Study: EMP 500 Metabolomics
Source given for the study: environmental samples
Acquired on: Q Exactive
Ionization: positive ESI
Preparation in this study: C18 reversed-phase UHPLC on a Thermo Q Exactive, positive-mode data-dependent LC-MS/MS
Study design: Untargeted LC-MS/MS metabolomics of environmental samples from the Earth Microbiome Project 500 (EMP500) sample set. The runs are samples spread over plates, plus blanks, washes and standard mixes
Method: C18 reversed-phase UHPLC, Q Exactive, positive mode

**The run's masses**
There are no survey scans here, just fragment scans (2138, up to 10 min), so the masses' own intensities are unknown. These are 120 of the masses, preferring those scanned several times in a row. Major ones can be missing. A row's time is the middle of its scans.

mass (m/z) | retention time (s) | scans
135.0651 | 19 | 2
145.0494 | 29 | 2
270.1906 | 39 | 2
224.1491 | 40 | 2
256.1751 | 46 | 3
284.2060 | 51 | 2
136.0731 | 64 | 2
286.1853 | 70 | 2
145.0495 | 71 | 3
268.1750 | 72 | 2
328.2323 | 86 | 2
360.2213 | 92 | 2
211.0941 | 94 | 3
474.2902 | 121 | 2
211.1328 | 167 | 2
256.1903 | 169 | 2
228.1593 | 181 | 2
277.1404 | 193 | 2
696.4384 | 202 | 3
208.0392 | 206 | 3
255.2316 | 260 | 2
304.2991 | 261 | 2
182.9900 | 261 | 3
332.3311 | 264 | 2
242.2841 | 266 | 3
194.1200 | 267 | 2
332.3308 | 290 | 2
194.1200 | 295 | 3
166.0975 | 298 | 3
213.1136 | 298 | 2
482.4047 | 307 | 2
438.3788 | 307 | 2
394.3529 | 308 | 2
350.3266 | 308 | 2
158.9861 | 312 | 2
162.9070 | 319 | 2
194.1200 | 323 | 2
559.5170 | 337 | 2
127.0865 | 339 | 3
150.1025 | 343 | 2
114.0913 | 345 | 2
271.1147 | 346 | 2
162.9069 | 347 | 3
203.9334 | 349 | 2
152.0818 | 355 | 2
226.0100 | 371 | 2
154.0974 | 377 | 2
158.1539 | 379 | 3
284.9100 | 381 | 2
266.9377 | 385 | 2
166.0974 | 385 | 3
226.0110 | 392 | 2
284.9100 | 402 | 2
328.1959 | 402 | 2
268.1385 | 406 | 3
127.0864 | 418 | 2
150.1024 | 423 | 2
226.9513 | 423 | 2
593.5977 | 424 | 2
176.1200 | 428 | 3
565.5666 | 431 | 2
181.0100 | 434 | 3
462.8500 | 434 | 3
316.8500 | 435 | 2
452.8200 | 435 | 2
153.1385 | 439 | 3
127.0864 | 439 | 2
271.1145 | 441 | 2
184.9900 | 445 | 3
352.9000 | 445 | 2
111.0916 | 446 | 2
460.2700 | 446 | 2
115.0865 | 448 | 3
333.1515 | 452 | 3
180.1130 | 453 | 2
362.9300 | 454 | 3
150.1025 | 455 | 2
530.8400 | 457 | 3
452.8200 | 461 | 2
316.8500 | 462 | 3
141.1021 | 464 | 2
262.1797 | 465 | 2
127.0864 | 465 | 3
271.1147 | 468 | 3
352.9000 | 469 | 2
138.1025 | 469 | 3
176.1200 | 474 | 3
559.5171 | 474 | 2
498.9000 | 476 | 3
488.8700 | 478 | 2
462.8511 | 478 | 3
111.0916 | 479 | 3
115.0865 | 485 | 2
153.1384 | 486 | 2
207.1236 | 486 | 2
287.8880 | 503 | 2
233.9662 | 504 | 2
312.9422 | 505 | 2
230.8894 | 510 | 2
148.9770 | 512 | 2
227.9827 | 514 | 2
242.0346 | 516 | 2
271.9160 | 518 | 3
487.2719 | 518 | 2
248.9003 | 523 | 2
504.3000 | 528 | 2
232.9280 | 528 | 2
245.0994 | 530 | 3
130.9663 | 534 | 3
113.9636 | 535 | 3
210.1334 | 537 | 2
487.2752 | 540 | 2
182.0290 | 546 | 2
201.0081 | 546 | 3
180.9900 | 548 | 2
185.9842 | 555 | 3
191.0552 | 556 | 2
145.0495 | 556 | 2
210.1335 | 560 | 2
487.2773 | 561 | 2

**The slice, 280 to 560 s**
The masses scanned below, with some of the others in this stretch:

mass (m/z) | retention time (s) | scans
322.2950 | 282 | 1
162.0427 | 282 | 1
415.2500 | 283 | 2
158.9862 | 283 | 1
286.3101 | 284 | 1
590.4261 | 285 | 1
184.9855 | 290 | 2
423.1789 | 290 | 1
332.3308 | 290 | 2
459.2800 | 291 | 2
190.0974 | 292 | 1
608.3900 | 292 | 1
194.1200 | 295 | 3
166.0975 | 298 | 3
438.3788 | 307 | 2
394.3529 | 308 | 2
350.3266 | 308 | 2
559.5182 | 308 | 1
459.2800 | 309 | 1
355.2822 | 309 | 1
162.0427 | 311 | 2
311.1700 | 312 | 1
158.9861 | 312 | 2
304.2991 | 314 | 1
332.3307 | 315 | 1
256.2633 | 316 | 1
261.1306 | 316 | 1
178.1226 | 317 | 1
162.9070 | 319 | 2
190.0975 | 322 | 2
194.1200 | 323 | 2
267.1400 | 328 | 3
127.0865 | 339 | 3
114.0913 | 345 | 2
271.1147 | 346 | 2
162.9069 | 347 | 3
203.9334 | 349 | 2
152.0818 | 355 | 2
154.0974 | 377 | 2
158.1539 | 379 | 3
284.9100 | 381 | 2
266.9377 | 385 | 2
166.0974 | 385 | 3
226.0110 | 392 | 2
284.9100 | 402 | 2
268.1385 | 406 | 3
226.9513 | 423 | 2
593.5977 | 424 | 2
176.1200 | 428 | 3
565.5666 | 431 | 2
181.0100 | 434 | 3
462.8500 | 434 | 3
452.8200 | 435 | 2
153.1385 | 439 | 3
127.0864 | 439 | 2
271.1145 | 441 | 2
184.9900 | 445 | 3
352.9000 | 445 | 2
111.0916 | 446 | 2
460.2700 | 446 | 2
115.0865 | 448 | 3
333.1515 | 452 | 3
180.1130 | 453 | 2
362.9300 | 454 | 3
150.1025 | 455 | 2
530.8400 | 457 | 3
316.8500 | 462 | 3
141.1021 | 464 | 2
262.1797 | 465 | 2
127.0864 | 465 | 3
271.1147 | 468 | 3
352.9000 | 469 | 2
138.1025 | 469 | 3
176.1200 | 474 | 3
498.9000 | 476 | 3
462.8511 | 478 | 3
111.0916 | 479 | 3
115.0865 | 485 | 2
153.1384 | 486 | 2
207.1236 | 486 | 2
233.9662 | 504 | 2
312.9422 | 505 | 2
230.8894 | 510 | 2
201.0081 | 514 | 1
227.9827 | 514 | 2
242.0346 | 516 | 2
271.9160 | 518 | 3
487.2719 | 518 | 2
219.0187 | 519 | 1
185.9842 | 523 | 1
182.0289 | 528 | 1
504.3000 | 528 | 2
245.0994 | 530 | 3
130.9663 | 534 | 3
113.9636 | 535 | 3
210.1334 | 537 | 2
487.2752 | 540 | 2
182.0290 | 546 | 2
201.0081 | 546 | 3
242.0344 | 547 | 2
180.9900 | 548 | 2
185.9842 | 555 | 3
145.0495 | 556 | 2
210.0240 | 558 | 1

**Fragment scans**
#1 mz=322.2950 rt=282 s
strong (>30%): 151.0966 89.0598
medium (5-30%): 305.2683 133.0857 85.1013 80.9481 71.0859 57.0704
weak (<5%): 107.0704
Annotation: Likely 2-[2-(2-undecoxyethoxy)ethoxy]ethanol, CCCCCCCCCCCOCCOCCOCCO or a close isomer (C17H36O4, [M+NH4]+). (p = 0.72). Likely class: Organooxygen compounds.
Annotated peaks: 305.2683: C17H37O4+ (NH3 lost) | 151.0966: C6H15O4+ | 85.1013: C6H13+ | 71.0859: C5H11+ | 57.0704: C4H9+

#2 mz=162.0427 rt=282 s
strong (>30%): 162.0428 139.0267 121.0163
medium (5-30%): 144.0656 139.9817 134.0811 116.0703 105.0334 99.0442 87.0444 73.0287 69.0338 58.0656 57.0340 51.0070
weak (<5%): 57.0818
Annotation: Likely calcium adduct ion: CaC2H10N4O2+. (p = 0.67)

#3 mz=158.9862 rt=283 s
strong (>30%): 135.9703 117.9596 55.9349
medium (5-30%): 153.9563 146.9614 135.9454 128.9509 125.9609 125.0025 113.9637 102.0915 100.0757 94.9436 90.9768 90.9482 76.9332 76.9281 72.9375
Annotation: Reads as inorganic or metal-containing ion. (p = 0.80)

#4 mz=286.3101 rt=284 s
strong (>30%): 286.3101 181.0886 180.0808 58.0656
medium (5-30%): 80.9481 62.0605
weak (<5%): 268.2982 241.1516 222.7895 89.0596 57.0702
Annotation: Tentative composition C18H40NO+.

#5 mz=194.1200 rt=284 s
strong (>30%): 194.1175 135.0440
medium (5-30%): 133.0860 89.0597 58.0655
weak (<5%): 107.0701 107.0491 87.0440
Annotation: Ion C11H16NO2+, likely [M+H]+ of C11H15NO2; structure open. (p = 0.82).
Structure candidates for C11H15NO2 [M+H]+, most likely first: Butyl 4-aminobenzoate, CCCCOC(=O)c1ccc(N)cc1 (0.20) | pentyl pyridine-4-carboxylate, CCCCCOC(=O)c1ccncc1 (0.04) | not listed (0.76)
Annotated peaks: 194.1175: C11H16NO2+ precursor | 135.0440: C8H7O2+ (C3H9N lost) | 107.0491: C7H7O+ (C4H9NO lost) | 87.0440: C4H7O2+ | 58.0655: C3H8N+

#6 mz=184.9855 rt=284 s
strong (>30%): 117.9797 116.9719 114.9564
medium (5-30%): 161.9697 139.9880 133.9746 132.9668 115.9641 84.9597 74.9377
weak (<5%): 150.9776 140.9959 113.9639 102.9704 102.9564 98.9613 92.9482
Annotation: Reads as inorganic or metal-containing ion. (p = 0.80)

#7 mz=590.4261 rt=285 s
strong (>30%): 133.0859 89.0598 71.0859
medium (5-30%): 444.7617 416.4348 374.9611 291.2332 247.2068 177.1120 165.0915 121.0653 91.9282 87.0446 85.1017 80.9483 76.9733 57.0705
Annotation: [M+NH4]+ of C31H56O9; a weak lead is CCCCCCCCCc1ccc(OCCOCCOCCOCCOCCOCCOCCOCCO)cc1 or something close to it. (p = 0.53).
Structure candidates for C31H56O9 [M+NH4]+, most likely first: CCCCCCCCCc1ccc(OCCOCCOCCOCCOCCOCCOCCOCCO)cc1 (0.42) | CCCCCCC(C)(C)c1ccc(OCCOCCOCCOCCOCCOCCOCCOCCO)cc1 (0.07) | CCC(C)CCC(CC)c1ccc(OCCOCCOCCOCCOCCOCCOCCOCCO)cc1 (0.03) | not listed (0.48)
Annotated peaks: 291.2332: C19H31O2+ | 247.2068: C17H27O+ | 165.0915: C10H13O2+ | 121.0653: C8H9O+ | 87.0446: C4H7O2+ | 85.1017: C6H13+ | 71.0859: C5H11+ | 57.0705: C4H9+

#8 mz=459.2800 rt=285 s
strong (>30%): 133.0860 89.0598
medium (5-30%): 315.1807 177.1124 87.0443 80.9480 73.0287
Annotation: Tentatively decaethylene glycol, OCCOCCOCCOCCOCCOCCOCCOCCOCCOCCO (C20H42O11, [M+H]+). (p = 0.66). Likely class: Organooxygen compounds.
Structure candidates for C20H42O11 [M+H]+, most likely first: decaethylene glycol, OCCOCCOCCOCCOCCOCCOCCOCCOCCOCCO (0.66) | not listed (0.34)
Annotated peaks: 177.1124: C8H17O4+ | 89.0598: C4H9O2+ | 87.0443: C4H7O2+ | 73.0287: C3H5O2+

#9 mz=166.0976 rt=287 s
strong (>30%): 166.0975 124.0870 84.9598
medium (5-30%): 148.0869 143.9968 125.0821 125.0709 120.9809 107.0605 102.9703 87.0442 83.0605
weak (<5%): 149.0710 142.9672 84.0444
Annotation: Tentative composition C8H12N3O+. (p = 0.68).
Structure candidates for C8H11N3O [M+H]+, most likely first: N-(4,6-dimethylpyrimidin-2-yl)acetamide, CC(=O)Nc1nc(C)cc(C)n1 (0.04) | 1-(4,6-dimethyl-1,3,5-triazin-2-yl)propan-2-one, CC(=O)Cc1nc(C)nc(C)n1 (0.03) | N-(2,6-dimethylpyrimidin-4-yl)acetamide, CC(=O)Nc1cc(C)nc(C)n1 (in silico) (0.03) | not listed (0.90)
Annotated peaks: 166.0975: C8H12N3O+ precursor | 149.0710: C8H9N2O+ (NH3 lost) | 148.0869: C8H10N3+ (H2O lost) | 125.0709: C6H9N2O+ (C2H3N lost) | 124.0870: C6H10N3+ (C2H2O lost) | 107.0605: C6H7N2+ (C2H5NO lost) | 83.0605: C4H7N2+ (C4H5NO lost)

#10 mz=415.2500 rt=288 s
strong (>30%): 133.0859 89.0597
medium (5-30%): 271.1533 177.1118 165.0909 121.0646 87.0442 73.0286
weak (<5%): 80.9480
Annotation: Ranked ion formulas (unconfirmed): C22H39O5S+ 0.69. Assuming C22H39O5S+: fragments: 271.1533 C14H23O5+, 165.0909 C10H13O2+, 121.0646 C8H9O+, 87.0442 C4H7O2+, 73.0286 C3H5O2+.

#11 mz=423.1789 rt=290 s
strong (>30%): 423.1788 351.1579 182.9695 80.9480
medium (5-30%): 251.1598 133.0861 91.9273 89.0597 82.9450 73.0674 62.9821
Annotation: Fragments with one fitting formula: 89.0597 C4H9O2+.

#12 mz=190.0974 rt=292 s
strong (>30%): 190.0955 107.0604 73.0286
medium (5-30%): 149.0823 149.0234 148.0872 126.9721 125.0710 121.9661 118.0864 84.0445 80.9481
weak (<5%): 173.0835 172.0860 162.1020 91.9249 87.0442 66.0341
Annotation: Precursor loses C2H2O to 148.0872. Fragments with one fitting formula: 172.0860 C10H10N3+, 162.1020 C9H12N3+, 107.0604 C6H7N2+, 84.0445 C4H6NO+, 66.0341 C4H4N+.

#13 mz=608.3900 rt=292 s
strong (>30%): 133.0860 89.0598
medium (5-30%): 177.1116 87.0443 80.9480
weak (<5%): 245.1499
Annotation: Tentative composition C30H56NO11+. What was isolated is the M+2 isotope of that ion. (p = 0.54)

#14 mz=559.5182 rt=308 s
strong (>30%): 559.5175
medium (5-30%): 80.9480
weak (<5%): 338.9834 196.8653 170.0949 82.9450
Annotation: Ion formula C34H68N2NaO2+; adduct and structure open. This ion alone may not settle the call.

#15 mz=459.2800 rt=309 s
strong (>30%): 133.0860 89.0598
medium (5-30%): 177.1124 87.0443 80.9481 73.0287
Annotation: Tentatively decaethylene glycol, OCCOCCOCCOCCOCCOCCOCCOCCOCCOCCO (C20H42O11, [M+H]+). (p = 0.66). Likely class: Organooxygen compounds.
Structure candidates for C20H42O11 [M+H]+, most likely first: decaethylene glycol, OCCOCCOCCOCCOCCOCCOCCOCCOCCOCCO (0.66) | not listed (0.34)
Annotated peaks: 177.1124: C8H17O4+ | 89.0598: C4H9O2+ | 87.0443: C4H7O2+ | 73.0287: C3H5O2+

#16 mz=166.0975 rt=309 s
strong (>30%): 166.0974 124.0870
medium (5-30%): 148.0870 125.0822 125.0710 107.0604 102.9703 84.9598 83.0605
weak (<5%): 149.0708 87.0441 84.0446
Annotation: Ion C8H12N3O+, likely [M+H]+ of C8H11N3O; structure open. (p = 0.87).
Structure candidates for C8H11N3O [M+H]+, most likely first: N-(2,4-diaminophenyl)acetamide, CC(=O)Nc1ccc(N)cc1N (0.08) | CC(=O)Nc1cnc(C)nc1C (in silico) (0.05) | N-(2,5-dimethylpyrimidin-4-yl)acetamide, CC(=O)Nc1nc(C)ncc1C (in silico) (0.03) | not listed (0.84)
Annotated peaks: 166.0974: C8H12N3O+ precursor | 148.0870: C8H10N3+ (H2O lost) | 125.0710: C6H9N2O+ (C2H3N lost) | 124.0870: C6H10N3+ (C2H2O lost) | 107.0604: C6H7N2+ (C2H5NO lost) | 83.0605: C4H7N2+ (C4H5NO lost)

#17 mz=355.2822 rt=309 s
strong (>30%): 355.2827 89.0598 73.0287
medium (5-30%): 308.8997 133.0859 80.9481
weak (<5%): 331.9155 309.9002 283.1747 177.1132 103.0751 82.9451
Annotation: Tentative composition C21H39O4+. This ion alone may not settle the call. (p = 0.53).
Annotated peaks: 355.2827: C21H39O4+ precursor | 73.0287: C3H5O2+

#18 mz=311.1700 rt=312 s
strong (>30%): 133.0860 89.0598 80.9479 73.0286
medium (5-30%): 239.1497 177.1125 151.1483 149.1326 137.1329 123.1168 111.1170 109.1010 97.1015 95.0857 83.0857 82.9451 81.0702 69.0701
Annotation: Ion C13H27O8+, likely [M+H]+ of C13H26O8; structure open. (p = 0.77).
Structure candidates for C13H26O8 [M+H]+, most likely first: O=COCCOCCOCCOCCOCCOCCO (0.48) | O=C(O)CCOCCOCCOCCOCCOCCO (0.04) | not listed (0.48)
Annotated peaks: 239.1497: C10H23O6+ (C3H4O2 lost) | 177.1125: C8H17O4+ | 151.1483: C11H19+ | 149.1326: C11H17+ | 137.1329: C10H17+ | 123.1168: C9H15+ | 111.1170: C8H15+ | 109.1010: C8H13+ | 97.1015: C7H13+ | 95.0857: C7H11+ | 89.0598: C4H9O2+ | 83.0857: C6H11+ | 81.0702: C6H9+ | 73.0286: C3H5O2+ | 69.0701: C5H9+

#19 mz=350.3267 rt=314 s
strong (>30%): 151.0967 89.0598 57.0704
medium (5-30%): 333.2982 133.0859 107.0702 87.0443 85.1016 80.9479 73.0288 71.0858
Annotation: [M+NH4]+ of C19H40O4; a weak lead is 2-[2-(2-tridecoxyethoxy)ethoxy]ethanol, CCCCCCCCCCCCCOCCOCCOCCO or something close to it. (p = 0.58). Likely class: Organooxygen compounds.
Annotated peaks: 333.2982: C19H41O4+ (NH3 lost) | 151.0967: C6H15O4+ | 107.0702: C4H11O3+ | 87.0443: C4H7O2+ | 85.1016: C6H13+ | 73.0288: C3H5O2+ | 71.0858: C5H11+ | 57.0704: C4H9+

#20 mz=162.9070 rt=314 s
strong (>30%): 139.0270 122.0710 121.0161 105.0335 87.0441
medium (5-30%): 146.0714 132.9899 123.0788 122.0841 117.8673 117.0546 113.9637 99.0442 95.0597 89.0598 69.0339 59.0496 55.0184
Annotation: No confident match or formula.

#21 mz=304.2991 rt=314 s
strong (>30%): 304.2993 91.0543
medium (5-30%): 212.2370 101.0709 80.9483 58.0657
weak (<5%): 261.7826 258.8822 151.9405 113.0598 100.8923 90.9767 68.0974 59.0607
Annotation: Likely Benzododecinium, CCCCCCCCCCCC[N+](C)(C)Cc1ccccc1 or a close isomer (C21H38N, [M]+). (p = 0.72).
Annotated peaks: 304.2993: C21H38N+ precursor | 212.2370: C14H30N+ (C7H8 lost) | 91.0543: C7H7+ | 58.0657: C3H8N+

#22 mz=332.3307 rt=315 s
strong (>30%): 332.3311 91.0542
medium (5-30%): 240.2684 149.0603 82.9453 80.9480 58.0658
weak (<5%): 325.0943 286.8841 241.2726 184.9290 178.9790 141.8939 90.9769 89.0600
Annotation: Likely Benzyl-dimethyl-tetradecylammonium, CCCCCCCCCCCCCC[N+](C)(C)Cc1ccccc1 or a close isomer (C23H42N, [M]+). (p = 0.90). Likely class: Benzene and substituted derivatives. A better scan would help confirm this.
Annotated peaks: 332.3311: C23H42N+ precursor | 240.2684: C16H34N+ (C7H8 lost) | 91.0542: C7H7+ | 58.0658: C3H8N+

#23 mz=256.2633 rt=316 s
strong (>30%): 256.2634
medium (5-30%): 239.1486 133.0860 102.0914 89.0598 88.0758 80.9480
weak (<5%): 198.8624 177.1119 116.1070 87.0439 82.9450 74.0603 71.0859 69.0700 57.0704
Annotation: Ion formula C16H34NO+; adduct and structure open.

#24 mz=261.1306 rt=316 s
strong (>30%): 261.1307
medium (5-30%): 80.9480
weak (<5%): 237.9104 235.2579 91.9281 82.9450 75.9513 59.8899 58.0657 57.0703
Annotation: Ion formula C10H22NaO6+; adduct and structure open. This ion alone may not settle the call.

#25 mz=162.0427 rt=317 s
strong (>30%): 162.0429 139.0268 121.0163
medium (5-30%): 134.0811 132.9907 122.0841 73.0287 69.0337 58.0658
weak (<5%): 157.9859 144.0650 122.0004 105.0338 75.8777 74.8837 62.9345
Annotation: Likely calcium adduct ion: CaC2H10N4O2+. (p = 0.67)

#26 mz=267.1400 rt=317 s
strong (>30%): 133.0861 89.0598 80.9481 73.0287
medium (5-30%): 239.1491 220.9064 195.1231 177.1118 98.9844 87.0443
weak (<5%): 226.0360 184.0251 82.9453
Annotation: Fragments with one fitting formula: 89.0598 C4H9O2+, 87.0443 C4H7O2+, 73.0287 C3H5O2+.

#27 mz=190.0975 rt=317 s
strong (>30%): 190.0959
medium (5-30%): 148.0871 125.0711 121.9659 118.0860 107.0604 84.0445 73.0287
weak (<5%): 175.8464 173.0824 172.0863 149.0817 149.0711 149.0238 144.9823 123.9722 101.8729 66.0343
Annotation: Precursor loses H2O to 172.0863, C2H2O to 148.0871. Fragments with one fitting formula: 172.0863 C10H10N3+, 107.0604 C6H7N2+, 84.0445 C4H6NO+, 66.0343 C4H4N+.

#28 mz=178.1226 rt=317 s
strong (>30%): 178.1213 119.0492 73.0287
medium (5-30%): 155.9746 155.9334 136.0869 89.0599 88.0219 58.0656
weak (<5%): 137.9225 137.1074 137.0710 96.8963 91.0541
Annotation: Ion formula C11H16NO+; adduct and structure open. A better scan would help confirm this. Some main peaks are unassigned, so the spectrum may be mixed.

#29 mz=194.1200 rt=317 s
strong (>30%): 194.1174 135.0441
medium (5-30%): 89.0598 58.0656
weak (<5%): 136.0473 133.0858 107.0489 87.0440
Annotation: Ion C11H16NO2+, likely [M+H]+ of C11H15NO2; structure open. (p = 0.83).
Structure candidates for C11H15NO2 [M+H]+, most likely first: Butyl 4-aminobenzoate, CCCCOC(=O)c1ccc(N)cc1 (0.20) | pentyl pyridine-4-carboxylate, CCCCCOC(=O)c1ccncc1 (0.04) | not listed (0.76)
Annotated peaks: 194.1174: C11H16NO2+ precursor | 135.0441: C8H7O2+ (C3H9N lost) | 107.0489: C7H7O+ (C4H9NO lost) | 87.0440: C4H7O2+ | 58.0656: C3H8N+

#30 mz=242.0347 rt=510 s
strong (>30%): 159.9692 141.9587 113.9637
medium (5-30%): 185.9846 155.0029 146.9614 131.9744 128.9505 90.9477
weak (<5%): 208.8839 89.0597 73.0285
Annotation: Reads as inorganic or metal-containing ion. (p = 0.80)

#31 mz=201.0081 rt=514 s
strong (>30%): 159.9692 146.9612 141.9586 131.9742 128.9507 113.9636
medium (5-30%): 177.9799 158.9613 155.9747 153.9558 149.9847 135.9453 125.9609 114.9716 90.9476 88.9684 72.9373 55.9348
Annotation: Reads as inorganic or metal-containing ion. (p = 0.80)

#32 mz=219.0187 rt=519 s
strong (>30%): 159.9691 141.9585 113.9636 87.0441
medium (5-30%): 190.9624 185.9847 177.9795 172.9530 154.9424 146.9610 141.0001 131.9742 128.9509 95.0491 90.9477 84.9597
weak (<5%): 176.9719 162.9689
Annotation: Reads as inorganic or metal-containing ion. (p = 0.65)

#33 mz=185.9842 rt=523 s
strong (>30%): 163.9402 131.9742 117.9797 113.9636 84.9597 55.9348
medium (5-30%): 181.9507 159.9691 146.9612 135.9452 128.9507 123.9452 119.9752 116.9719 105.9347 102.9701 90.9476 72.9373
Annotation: Reads as inorganic or metal-containing ion. (p = 0.80)

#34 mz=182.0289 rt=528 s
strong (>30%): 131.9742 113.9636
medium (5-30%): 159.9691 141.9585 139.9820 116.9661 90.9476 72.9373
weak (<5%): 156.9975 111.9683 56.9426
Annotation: Reads as inorganic or metal-containing ion. (p = 0.80)

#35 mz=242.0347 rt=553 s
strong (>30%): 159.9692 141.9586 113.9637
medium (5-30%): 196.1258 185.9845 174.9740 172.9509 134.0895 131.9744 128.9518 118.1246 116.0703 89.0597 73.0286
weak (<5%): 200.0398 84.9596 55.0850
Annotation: Reads as inorganic or metal-containing ion. (p = 0.80)

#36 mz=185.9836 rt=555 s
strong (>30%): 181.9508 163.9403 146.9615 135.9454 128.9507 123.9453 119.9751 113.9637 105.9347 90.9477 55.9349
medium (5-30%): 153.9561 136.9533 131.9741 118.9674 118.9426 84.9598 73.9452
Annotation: Reads as inorganic or metal-containing ion. (p = 0.80)

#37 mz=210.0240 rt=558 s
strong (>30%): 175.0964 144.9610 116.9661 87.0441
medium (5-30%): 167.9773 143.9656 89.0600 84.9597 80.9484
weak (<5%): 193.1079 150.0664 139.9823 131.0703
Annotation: Precursor loses C3H6 to 167.9773.

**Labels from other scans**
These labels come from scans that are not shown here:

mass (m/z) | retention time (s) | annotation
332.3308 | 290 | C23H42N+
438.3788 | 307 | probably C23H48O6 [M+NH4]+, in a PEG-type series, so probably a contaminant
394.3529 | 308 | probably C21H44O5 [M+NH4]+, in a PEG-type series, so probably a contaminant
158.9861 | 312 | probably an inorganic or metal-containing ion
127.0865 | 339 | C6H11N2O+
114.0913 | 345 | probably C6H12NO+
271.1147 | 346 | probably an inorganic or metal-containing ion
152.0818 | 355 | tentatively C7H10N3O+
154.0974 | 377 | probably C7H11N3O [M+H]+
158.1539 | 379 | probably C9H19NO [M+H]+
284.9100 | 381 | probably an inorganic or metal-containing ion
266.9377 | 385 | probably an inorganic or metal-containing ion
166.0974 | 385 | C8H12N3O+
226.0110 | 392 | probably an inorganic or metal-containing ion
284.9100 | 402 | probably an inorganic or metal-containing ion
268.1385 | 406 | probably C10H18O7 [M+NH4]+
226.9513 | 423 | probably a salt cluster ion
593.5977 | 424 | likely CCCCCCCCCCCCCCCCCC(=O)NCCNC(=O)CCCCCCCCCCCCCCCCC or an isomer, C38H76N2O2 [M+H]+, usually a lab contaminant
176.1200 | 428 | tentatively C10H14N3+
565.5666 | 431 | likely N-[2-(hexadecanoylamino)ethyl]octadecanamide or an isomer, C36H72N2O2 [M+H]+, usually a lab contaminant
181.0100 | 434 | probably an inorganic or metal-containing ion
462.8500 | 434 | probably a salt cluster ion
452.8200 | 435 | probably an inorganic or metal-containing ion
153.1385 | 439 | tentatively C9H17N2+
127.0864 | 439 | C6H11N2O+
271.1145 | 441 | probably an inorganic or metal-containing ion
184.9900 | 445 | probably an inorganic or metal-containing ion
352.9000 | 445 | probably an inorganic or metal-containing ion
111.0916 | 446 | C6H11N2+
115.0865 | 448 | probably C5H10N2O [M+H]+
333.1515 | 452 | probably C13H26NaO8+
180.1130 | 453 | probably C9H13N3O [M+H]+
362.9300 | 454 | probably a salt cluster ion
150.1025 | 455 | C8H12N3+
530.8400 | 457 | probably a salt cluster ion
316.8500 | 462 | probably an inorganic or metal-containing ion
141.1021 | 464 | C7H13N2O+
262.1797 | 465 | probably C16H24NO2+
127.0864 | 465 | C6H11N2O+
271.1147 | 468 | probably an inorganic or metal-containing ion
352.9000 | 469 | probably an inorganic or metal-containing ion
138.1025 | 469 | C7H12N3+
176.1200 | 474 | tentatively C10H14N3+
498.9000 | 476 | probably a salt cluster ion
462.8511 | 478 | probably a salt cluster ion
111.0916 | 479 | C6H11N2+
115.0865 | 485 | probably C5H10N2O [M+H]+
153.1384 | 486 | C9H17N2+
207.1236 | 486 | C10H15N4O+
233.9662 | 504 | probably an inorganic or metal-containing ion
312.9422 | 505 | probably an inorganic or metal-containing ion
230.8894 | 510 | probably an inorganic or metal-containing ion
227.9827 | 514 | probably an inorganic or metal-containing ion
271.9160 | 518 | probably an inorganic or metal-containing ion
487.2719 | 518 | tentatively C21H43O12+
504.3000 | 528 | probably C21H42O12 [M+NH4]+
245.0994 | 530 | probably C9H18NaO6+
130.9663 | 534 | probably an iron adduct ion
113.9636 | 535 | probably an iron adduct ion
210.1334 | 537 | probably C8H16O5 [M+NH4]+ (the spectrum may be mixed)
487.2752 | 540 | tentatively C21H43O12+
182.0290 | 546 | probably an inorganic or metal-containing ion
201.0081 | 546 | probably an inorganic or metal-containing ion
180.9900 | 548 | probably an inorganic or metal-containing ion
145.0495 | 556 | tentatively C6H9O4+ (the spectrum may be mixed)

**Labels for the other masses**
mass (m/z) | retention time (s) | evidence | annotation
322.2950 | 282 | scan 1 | likely 2-[2-(2-undecoxyethoxy)ethoxy]ethanol or an isomer, C17H36O4 [M+NH4]+, usually a lab contaminant
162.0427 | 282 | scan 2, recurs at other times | probably a calcium adduct ion (perhaps background, or a peak's tail)
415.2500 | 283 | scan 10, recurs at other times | unlabelled (perhaps background, or a peak's tail)
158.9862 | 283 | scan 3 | probably an inorganic or metal-containing ion
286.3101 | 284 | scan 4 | tentatively C18H40NO+
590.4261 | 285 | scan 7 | tentatively CCCCCCCCCc1ccc(OCCOCCOCCOCCOCCOCCOCCOCCO)cc1 or an isomer, C31H56O9 [M+NH4]+, usually a lab contaminant
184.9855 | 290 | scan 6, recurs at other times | probably an inorganic or metal-containing ion (perhaps background, or a peak's tail)
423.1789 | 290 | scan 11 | unlabelled
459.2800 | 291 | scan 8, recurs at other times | tentatively decaethylene glycol, C20H42O11 [M+H]+, usually a lab contaminant (perhaps background, or a peak's tail)
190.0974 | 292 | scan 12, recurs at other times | unlabelled (perhaps background, or a peak's tail)
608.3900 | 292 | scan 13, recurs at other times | perhaps an isotope peak of C30H56NO11+ (perhaps background, or a peak's tail)
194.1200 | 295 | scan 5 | probably C11H15NO2 [M+H]+
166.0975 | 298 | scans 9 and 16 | probably C8H11N3O [M+H]+
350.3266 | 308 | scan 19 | tentatively 2-[2-(2-tridecoxyethoxy)ethoxy]ethanol or an isomer, C19H40O4 [M+NH4]+, usually a lab contaminant
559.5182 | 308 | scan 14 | probably C34H68N2NaO2+
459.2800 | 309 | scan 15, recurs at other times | tentatively decaethylene glycol, C20H42O11 [M+H]+, usually a lab contaminant (perhaps background, or a peak's tail)
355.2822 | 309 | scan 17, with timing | tentatively C21H39O4+, though it may just be [M+Na]+ of the molecule that gives 350.3266 (tentatively 2-[2-(2-tridecoxyethoxy)ethoxy]ethanol or an isomer), usually a lab contaminant
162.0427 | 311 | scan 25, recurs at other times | probably a calcium adduct ion (perhaps background, or a peak's tail)
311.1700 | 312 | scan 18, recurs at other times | probably C13H26O8 [M+H]+ (perhaps background, or a peak's tail)
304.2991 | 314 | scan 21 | likely Benzododecinium or an isomer, C21H38N [M]+, usually a lab contaminant
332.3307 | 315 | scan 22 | likely Benzyl-dimethyl-tetradecylammonium or an isomer, C23H42N [M]+, usually a lab contaminant
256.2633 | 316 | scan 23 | probably C16H34NO+
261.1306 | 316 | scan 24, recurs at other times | probably C10H22NaO6+ (perhaps background, or a peak's tail)
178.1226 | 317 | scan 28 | probably C11H16NO+ (the spectrum may be mixed)
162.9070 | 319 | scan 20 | unlabelled
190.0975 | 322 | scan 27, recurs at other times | unlabelled (perhaps background, or a peak's tail)
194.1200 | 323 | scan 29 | probably C11H15NO2 [M+H]+
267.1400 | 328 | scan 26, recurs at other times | unlabelled (perhaps background, or a peak's tail)
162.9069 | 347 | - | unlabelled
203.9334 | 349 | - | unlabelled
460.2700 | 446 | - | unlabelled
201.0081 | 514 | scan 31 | probably an inorganic or metal-containing ion
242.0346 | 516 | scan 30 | probably an inorganic or metal-containing ion
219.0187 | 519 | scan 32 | probably an inorganic or metal-containing ion
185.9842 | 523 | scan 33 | probably an inorganic or metal-containing ion
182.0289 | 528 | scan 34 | probably an inorganic or metal-containing ion
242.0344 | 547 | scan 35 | probably an inorganic or metal-containing ion
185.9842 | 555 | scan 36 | probably an inorganic or metal-containing ion
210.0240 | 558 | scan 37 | unlabelled